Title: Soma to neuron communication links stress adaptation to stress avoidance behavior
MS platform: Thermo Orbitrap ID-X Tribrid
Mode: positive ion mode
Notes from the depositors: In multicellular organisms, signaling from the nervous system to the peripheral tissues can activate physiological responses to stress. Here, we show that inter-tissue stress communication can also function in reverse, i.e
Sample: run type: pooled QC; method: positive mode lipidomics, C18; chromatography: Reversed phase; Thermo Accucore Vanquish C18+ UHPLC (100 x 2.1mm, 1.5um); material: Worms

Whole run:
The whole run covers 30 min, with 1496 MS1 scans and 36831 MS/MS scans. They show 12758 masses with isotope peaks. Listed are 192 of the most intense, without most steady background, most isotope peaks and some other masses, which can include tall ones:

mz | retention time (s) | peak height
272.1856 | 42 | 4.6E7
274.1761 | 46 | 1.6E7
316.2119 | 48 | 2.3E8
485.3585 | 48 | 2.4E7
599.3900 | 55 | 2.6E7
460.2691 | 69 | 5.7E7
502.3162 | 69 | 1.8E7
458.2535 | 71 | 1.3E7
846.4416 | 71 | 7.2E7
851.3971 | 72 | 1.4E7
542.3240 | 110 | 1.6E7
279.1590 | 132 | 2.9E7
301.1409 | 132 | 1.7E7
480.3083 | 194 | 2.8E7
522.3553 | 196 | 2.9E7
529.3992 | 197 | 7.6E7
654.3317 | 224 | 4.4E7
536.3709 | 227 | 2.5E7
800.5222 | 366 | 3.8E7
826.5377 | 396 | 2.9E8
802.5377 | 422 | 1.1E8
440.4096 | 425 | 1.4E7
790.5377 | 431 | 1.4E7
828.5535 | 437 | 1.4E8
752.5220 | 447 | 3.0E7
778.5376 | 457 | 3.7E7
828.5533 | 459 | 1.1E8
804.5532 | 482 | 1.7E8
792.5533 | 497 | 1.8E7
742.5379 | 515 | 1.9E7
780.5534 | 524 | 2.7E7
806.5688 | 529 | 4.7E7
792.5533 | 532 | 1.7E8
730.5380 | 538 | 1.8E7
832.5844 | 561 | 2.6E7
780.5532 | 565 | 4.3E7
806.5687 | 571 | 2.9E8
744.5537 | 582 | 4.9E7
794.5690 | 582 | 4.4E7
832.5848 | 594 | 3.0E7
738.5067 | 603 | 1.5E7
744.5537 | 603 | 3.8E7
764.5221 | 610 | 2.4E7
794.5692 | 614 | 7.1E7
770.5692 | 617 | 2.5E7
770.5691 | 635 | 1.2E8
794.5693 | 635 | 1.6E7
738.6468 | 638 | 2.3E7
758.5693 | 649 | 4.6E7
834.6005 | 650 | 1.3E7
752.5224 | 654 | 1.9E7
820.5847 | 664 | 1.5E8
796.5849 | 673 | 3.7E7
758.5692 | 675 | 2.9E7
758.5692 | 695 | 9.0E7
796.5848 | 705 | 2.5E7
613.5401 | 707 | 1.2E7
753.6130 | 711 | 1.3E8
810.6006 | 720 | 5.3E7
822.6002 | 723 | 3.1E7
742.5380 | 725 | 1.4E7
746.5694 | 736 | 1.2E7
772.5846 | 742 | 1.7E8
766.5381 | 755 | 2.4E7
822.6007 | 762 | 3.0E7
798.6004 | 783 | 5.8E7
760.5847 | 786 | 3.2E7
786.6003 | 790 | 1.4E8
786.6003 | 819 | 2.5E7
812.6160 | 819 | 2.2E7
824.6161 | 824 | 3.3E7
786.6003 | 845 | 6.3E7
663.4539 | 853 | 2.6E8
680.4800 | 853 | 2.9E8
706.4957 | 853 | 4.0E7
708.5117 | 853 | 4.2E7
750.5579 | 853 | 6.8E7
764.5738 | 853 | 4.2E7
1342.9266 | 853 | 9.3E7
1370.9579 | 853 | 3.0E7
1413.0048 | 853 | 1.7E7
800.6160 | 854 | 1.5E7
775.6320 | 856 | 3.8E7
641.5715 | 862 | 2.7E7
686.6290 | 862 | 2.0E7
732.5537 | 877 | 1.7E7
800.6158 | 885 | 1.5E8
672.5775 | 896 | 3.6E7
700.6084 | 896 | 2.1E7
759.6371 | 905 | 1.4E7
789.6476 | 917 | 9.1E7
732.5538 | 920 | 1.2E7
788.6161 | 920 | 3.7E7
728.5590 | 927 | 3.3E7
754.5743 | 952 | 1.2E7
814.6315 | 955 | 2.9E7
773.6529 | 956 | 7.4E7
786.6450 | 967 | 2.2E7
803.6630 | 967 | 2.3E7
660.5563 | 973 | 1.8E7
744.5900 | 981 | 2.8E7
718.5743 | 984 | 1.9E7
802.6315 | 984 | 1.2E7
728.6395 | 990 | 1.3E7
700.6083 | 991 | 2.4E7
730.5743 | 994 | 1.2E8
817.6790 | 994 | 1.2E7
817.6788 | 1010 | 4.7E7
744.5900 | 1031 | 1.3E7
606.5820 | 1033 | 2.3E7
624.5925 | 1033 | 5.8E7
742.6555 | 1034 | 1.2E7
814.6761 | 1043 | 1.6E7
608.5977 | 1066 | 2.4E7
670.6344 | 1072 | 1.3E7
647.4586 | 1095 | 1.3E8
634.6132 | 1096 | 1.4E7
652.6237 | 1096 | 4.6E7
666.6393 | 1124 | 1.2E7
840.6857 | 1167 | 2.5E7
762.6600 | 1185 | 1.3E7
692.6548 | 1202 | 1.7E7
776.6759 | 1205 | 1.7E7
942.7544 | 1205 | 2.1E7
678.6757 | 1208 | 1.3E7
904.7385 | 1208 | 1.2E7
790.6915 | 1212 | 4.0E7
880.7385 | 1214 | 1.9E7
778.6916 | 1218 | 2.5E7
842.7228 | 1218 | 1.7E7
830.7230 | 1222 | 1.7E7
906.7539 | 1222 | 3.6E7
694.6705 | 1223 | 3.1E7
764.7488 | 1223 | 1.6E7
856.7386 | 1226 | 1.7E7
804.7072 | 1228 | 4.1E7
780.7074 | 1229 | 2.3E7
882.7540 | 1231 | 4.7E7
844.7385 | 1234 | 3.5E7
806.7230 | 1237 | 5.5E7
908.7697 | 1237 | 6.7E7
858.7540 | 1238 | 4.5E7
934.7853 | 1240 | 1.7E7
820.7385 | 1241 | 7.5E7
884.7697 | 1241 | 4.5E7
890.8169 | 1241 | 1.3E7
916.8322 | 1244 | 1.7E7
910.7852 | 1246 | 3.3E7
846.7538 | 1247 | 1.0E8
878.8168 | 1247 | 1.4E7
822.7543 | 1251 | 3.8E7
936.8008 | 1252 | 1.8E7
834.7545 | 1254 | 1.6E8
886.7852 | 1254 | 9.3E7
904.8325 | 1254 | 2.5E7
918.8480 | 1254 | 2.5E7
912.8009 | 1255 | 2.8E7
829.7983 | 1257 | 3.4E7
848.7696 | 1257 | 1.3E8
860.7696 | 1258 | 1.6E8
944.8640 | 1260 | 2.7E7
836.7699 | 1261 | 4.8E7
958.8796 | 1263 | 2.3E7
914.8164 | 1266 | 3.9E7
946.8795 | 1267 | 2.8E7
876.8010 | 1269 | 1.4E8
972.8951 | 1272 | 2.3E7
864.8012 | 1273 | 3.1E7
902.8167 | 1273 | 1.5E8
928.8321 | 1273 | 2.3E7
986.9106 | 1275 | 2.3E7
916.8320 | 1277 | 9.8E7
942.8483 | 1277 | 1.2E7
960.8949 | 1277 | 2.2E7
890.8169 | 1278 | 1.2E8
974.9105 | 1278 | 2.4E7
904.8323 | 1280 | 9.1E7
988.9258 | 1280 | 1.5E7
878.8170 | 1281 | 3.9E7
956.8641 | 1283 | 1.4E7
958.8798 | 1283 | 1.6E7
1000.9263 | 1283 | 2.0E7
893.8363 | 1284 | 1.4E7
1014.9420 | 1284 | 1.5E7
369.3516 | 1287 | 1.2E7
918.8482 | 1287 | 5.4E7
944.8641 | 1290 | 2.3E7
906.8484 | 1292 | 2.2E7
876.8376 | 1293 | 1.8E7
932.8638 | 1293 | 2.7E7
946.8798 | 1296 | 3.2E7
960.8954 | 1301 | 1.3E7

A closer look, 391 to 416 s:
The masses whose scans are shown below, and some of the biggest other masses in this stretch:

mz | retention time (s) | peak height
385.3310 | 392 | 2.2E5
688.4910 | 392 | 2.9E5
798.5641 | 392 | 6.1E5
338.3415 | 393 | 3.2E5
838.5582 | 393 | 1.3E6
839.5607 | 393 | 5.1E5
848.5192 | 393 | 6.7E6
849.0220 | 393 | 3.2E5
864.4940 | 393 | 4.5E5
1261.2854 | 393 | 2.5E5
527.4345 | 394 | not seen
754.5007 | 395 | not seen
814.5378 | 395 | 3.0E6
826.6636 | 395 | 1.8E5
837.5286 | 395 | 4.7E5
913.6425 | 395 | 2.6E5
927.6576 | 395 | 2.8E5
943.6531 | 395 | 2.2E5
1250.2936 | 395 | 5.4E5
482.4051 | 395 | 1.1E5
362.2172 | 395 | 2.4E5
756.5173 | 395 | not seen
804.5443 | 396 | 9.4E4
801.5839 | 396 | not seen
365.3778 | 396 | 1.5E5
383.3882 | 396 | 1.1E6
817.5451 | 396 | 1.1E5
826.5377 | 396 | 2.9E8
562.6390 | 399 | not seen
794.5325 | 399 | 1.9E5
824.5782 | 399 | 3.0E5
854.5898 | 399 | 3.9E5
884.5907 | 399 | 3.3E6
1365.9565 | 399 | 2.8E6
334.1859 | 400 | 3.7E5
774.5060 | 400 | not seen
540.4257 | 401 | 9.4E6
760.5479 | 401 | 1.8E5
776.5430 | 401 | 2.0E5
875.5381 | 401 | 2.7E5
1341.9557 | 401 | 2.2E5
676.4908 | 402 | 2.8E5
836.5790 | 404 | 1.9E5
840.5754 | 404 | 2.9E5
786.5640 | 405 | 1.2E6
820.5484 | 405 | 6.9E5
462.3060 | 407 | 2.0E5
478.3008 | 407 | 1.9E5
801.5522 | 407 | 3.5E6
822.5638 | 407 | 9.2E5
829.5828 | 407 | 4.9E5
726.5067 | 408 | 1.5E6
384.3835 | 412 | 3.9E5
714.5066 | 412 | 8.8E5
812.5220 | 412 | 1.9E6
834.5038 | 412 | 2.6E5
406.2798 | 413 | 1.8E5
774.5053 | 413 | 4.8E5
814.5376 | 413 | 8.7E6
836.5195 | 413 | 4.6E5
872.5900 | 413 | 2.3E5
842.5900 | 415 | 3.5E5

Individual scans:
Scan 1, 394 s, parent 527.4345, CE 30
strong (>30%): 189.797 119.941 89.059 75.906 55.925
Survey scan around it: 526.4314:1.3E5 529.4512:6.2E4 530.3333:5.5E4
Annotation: Best ion formula, uncertain: C27H60NO8+. The selected precursor is its M+1 isotope peak.

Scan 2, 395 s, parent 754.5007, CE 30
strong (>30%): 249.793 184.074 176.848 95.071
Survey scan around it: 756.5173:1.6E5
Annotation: Likely the lipid PS O-35:5 (C41H72NO9P, [M+H]+).

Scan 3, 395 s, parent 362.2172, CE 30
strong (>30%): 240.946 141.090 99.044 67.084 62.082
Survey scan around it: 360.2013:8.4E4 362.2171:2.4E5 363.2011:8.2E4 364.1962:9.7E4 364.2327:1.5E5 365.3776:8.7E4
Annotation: Best ion formula, uncertain: C17H32NO7+. A better scan would help confirm this.

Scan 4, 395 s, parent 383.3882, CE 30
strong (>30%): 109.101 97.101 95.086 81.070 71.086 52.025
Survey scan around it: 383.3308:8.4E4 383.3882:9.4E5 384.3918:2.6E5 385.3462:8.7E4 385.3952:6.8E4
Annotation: Ion C25H51O2+, likely [M+H]+ of C25H50O2; structure open.
Annotated peaks:
71.086 C5H11+
81.070 C6H9+
95.086 C7H11+
97.101 C7H13+
109.101 C8H13+

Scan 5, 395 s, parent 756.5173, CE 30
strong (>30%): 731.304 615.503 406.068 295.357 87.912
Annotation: Best ion formula, uncertain: C41H75NO9P+. Much of the strong signal is not assigned to this ion.

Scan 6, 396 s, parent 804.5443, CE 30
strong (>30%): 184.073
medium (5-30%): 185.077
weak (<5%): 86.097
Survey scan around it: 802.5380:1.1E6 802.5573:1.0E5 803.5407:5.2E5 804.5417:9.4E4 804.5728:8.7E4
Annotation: Best ion formula, uncertain: C46H77NO8P+. The selected precursor is its M+2 isotope peak.

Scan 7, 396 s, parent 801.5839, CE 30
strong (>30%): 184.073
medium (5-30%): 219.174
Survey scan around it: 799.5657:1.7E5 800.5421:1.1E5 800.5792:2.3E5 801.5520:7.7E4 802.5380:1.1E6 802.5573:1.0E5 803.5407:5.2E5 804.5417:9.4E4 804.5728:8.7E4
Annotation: Likely the lipid PC 36:3;O (C44H82NO9P, [M+H]+). The selected precursor is its M+1 isotope peak.

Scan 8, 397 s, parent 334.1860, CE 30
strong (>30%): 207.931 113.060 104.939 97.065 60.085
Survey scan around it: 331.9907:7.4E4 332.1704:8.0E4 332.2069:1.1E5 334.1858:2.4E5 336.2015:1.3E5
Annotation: Ion formula C15H28NO7+; adduct and structure open. A better scan would help confirm this. Much of the strong signal is not assigned to this ion.

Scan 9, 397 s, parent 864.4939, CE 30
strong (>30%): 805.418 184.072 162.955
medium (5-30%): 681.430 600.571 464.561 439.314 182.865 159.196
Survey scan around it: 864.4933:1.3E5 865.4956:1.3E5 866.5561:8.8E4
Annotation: Likely the lipid PC 40:10 (C48H76NO8P, [M+K]+). This ion alone may not settle the call.
Annotated peaks:
162.955 C2H5KO4P+
681.430 C46H60KNO+•
805.418 C45H67KO8P+ loss of C3H9N

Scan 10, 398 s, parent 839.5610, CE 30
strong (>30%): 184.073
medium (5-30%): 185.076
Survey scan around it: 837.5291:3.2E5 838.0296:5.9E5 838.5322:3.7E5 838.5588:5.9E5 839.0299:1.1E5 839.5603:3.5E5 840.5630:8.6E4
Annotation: Ion formula C46H81NO10P+; adduct and structure open. The selected precursor is its M+1 isotope peak.

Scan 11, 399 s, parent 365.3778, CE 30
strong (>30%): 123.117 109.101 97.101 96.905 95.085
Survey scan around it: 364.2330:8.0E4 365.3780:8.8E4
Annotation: Appears at about the same time as scan 4, and together they fit one molecule, C25H50O2, as [M+H]+ there and [M+H-H2O]+ here. The ion is then C25H49O+.
Annotated peaks:
95.085 C7H11+
97.101 C7H13+
109.101 C8H13+
123.117 C9H15+

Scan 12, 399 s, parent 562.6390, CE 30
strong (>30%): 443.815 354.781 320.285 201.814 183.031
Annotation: Likely inorganic or metal-containing ion.

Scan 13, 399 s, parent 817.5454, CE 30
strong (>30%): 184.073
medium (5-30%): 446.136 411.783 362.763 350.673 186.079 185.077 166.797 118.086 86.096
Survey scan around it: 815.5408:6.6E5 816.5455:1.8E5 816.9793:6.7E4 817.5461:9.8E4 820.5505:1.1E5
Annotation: Low-mass fragments fit 118.086 C5H12NO2+, 86.096 C5H12N+.

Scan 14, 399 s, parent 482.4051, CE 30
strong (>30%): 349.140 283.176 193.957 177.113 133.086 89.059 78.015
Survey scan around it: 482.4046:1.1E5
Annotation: Ion formula C25H56NO7+; adduct and structure open. A better scan would help confirm this.

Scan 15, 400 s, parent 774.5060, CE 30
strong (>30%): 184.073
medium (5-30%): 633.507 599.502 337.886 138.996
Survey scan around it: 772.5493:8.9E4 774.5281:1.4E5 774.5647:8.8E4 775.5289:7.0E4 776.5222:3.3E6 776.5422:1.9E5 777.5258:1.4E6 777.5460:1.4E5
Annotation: Best ion formula, uncertain: C42H74NNaO8P+. This ion alone may not settle the call.
Annotated peaks:
599.502 C39H67O4+

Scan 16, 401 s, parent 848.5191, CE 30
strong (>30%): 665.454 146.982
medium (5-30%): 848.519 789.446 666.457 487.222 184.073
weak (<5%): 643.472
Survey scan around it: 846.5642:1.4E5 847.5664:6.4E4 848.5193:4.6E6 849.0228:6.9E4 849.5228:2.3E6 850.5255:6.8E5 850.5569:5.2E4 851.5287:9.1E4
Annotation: Elutes with scan 9, and the two masses fit one molecule, C48H76NO8P, as [M+K]+ there and [M+Na]+ here. Likely the lipid PC 40:10 (C48H76NO8P, [M+Na]+).
Annotated peaks:
146.982 C2H5NaO4P+
487.222 C25H37NaO6P+
643.472 C43H63O4+
789.446 C45H67NaO8P+ loss of C3H9N
848.519 precursor

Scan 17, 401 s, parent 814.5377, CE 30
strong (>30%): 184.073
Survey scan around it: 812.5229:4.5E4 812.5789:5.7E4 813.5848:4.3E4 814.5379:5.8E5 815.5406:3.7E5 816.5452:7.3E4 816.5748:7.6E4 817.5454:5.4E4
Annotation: Best ion formula, uncertain: C45H78NNaO8P+.

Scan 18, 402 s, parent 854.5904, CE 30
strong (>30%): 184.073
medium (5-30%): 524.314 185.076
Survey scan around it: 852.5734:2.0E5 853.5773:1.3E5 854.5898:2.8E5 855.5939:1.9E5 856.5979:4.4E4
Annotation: A weak lead: PS 41:4, C47H84NO10P, [M+H]+. A better scan would help confirm this.
Annotated peaks:
184.073 C5H15NO4P+
524.314 C28H47NO6P+

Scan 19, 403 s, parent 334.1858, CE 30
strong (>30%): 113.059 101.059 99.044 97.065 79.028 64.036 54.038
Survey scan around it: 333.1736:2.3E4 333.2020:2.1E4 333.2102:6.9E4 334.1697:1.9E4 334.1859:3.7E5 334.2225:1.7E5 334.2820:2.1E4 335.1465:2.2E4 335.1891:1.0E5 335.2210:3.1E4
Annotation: Best ion formula, uncertain: C15H28NO7+. A better scan would help confirm this.
Annotated peaks:
97.065 C6H9O+
99.044 C5H7O2+
101.059 C5H9O2+
113.059 C6H9O2+

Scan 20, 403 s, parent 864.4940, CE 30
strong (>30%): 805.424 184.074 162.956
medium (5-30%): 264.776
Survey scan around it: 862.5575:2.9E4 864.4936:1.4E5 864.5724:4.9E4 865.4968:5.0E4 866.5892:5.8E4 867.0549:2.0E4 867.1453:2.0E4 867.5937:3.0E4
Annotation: Likely the lipid PC 40:10 (C48H76NO8P, [M+K]+). This ion alone may not settle the call.
Annotated peaks:
162.956 C2H5KO4P+

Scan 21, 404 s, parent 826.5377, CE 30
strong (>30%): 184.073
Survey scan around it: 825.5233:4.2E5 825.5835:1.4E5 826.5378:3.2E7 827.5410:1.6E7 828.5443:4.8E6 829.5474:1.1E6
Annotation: Appears at about the same time as scan 9, and together they fit one molecule, C48H76NO8P, as [M+K]+ there and [M+H]+ here. [M+H]+ of PC 40:10, C48H76NO8P.
Annotated peaks:
184.073 C5H15NO4P+

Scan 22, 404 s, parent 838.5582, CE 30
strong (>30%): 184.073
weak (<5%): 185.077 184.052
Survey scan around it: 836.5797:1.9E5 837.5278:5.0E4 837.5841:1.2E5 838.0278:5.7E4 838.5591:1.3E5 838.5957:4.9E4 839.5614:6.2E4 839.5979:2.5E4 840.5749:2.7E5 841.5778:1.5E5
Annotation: Ion formula C46H81NO10P+; adduct and structure open. Likely class: Glycerophospholipids.
Annotated peaks:
184.073 C5H15NO4P+

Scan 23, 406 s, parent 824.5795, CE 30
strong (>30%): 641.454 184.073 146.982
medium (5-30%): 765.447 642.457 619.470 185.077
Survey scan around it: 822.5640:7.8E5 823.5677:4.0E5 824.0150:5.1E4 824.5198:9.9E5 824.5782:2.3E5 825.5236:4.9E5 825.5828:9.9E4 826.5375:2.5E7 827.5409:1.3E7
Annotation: Likely the lipid PC 38:5;O (C46H82NO9P, [M+H]+). A better scan would help confirm this. The spectrum may be mixed.
Annotated peaks:
184.073 C5H15NO4P+
619.470 C34H68O7P+
641.454 C36H66O7P+

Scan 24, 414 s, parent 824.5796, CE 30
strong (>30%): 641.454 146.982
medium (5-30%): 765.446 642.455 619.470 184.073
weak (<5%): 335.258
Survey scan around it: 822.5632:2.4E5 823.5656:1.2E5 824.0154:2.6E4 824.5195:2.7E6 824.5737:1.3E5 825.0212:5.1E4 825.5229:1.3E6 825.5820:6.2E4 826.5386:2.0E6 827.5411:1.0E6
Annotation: Likely the lipid PC 38:5;O (C46H82NO9P, [M+H]+). A better scan would help confirm this. The spectrum may be mixed.
Annotated peaks:
184.073 C5H15NO4P+
335.258 C21H35O3+
619.470 C34H68O7P+
641.454 C36H66O7P+

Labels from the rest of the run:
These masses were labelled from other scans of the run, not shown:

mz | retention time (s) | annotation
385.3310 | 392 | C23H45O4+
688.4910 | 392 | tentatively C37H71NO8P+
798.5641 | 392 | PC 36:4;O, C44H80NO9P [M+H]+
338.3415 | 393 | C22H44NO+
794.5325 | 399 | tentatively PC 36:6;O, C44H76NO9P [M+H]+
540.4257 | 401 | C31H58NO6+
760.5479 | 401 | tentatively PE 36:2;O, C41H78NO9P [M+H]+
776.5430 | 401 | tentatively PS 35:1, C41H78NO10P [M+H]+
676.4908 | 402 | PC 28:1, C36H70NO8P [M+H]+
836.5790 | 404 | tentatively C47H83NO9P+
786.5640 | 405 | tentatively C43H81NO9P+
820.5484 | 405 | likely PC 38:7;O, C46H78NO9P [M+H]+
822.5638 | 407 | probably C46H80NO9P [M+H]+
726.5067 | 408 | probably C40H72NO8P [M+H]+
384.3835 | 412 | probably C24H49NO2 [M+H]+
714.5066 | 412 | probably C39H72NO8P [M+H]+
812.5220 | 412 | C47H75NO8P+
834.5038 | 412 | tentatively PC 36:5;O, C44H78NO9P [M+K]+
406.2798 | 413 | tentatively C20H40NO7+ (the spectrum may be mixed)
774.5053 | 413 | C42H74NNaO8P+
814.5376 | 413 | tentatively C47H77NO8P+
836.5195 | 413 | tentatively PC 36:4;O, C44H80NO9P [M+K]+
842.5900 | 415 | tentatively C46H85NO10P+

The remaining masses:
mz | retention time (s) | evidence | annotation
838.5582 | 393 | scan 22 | C46H81NO10P+
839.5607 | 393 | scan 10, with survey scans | probably an isotope peak of 838.5582
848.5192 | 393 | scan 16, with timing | probably [M+Na]+ of the molecule that gives 826.5377 (PC 40:10)
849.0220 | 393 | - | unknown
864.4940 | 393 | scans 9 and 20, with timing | probably [M+K]+ of the molecule that gives 826.5377 (PC 40:10)
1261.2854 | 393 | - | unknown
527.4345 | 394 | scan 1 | perhaps an isotope peak of C27H60NO8+ (not in the survey scan, so doubtful)
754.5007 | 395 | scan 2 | likely PS O-35:5, C41H72NO9P [M+H]+ (not in the survey scan, so doubtful)
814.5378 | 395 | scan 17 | tentatively C45H78NNaO8P+
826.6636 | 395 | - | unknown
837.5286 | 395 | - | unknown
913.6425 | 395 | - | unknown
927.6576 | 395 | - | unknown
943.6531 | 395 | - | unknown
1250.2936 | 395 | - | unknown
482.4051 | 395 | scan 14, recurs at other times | probably C25H56NO7+ (perhaps background, or a peak's tail)
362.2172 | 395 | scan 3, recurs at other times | tentatively C17H32NO7+ (perhaps background, or a peak's tail)
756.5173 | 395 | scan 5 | tentatively C41H75NO9P+ (the spectrum may be mixed) (not in the survey scan, so doubtful)
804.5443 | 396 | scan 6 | perhaps an isotope peak of C46H77NO8P+
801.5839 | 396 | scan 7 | perhaps an isotope peak of C44H83NO9P+ (not in the survey scan, so doubtful)
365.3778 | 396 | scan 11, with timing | probably [M+H-H2O]+ of the molecule that gives 383.3882 (C25H50O2)
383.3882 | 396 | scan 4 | probably C25H50O2 [M+H]+
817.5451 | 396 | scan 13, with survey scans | probably an isotope peak of 814.5378
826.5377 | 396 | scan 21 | PC 40:10, C48H76NO8P [M+H]+
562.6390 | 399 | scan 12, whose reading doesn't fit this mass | unknown
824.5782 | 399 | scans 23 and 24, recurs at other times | likely PC 38:5;O, C46H82NO9P [M+H]+ (the spectrum may be mixed) (perhaps background, or a peak's tail)
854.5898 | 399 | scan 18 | tentatively PS 41:4, C47H84NO10P [M+H]+
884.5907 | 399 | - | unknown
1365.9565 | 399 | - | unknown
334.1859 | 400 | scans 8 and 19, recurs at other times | probably C15H28NO7+ (the spectrum may be mixed) (perhaps background, or a peak's tail)
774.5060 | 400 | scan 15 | tentatively C42H74NNaO8P+ (not in the survey scan, so doubtful)
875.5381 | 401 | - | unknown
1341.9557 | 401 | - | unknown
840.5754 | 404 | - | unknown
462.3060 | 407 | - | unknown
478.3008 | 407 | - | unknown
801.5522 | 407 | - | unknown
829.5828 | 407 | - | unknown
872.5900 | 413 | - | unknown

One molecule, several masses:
- At 396 s, 3 masses probably come from one molecule, PC 40:10 (C48H76NO8P): 826.5377 [M+H]+, 848.5192 [M+Na]+ and 864.4940 [M+K]+.
- At 396 s, 2 masses probably come from one molecule, C25H50O2: 383.3882 [M+H]+ and 365.3778 [M+H-H2O]+.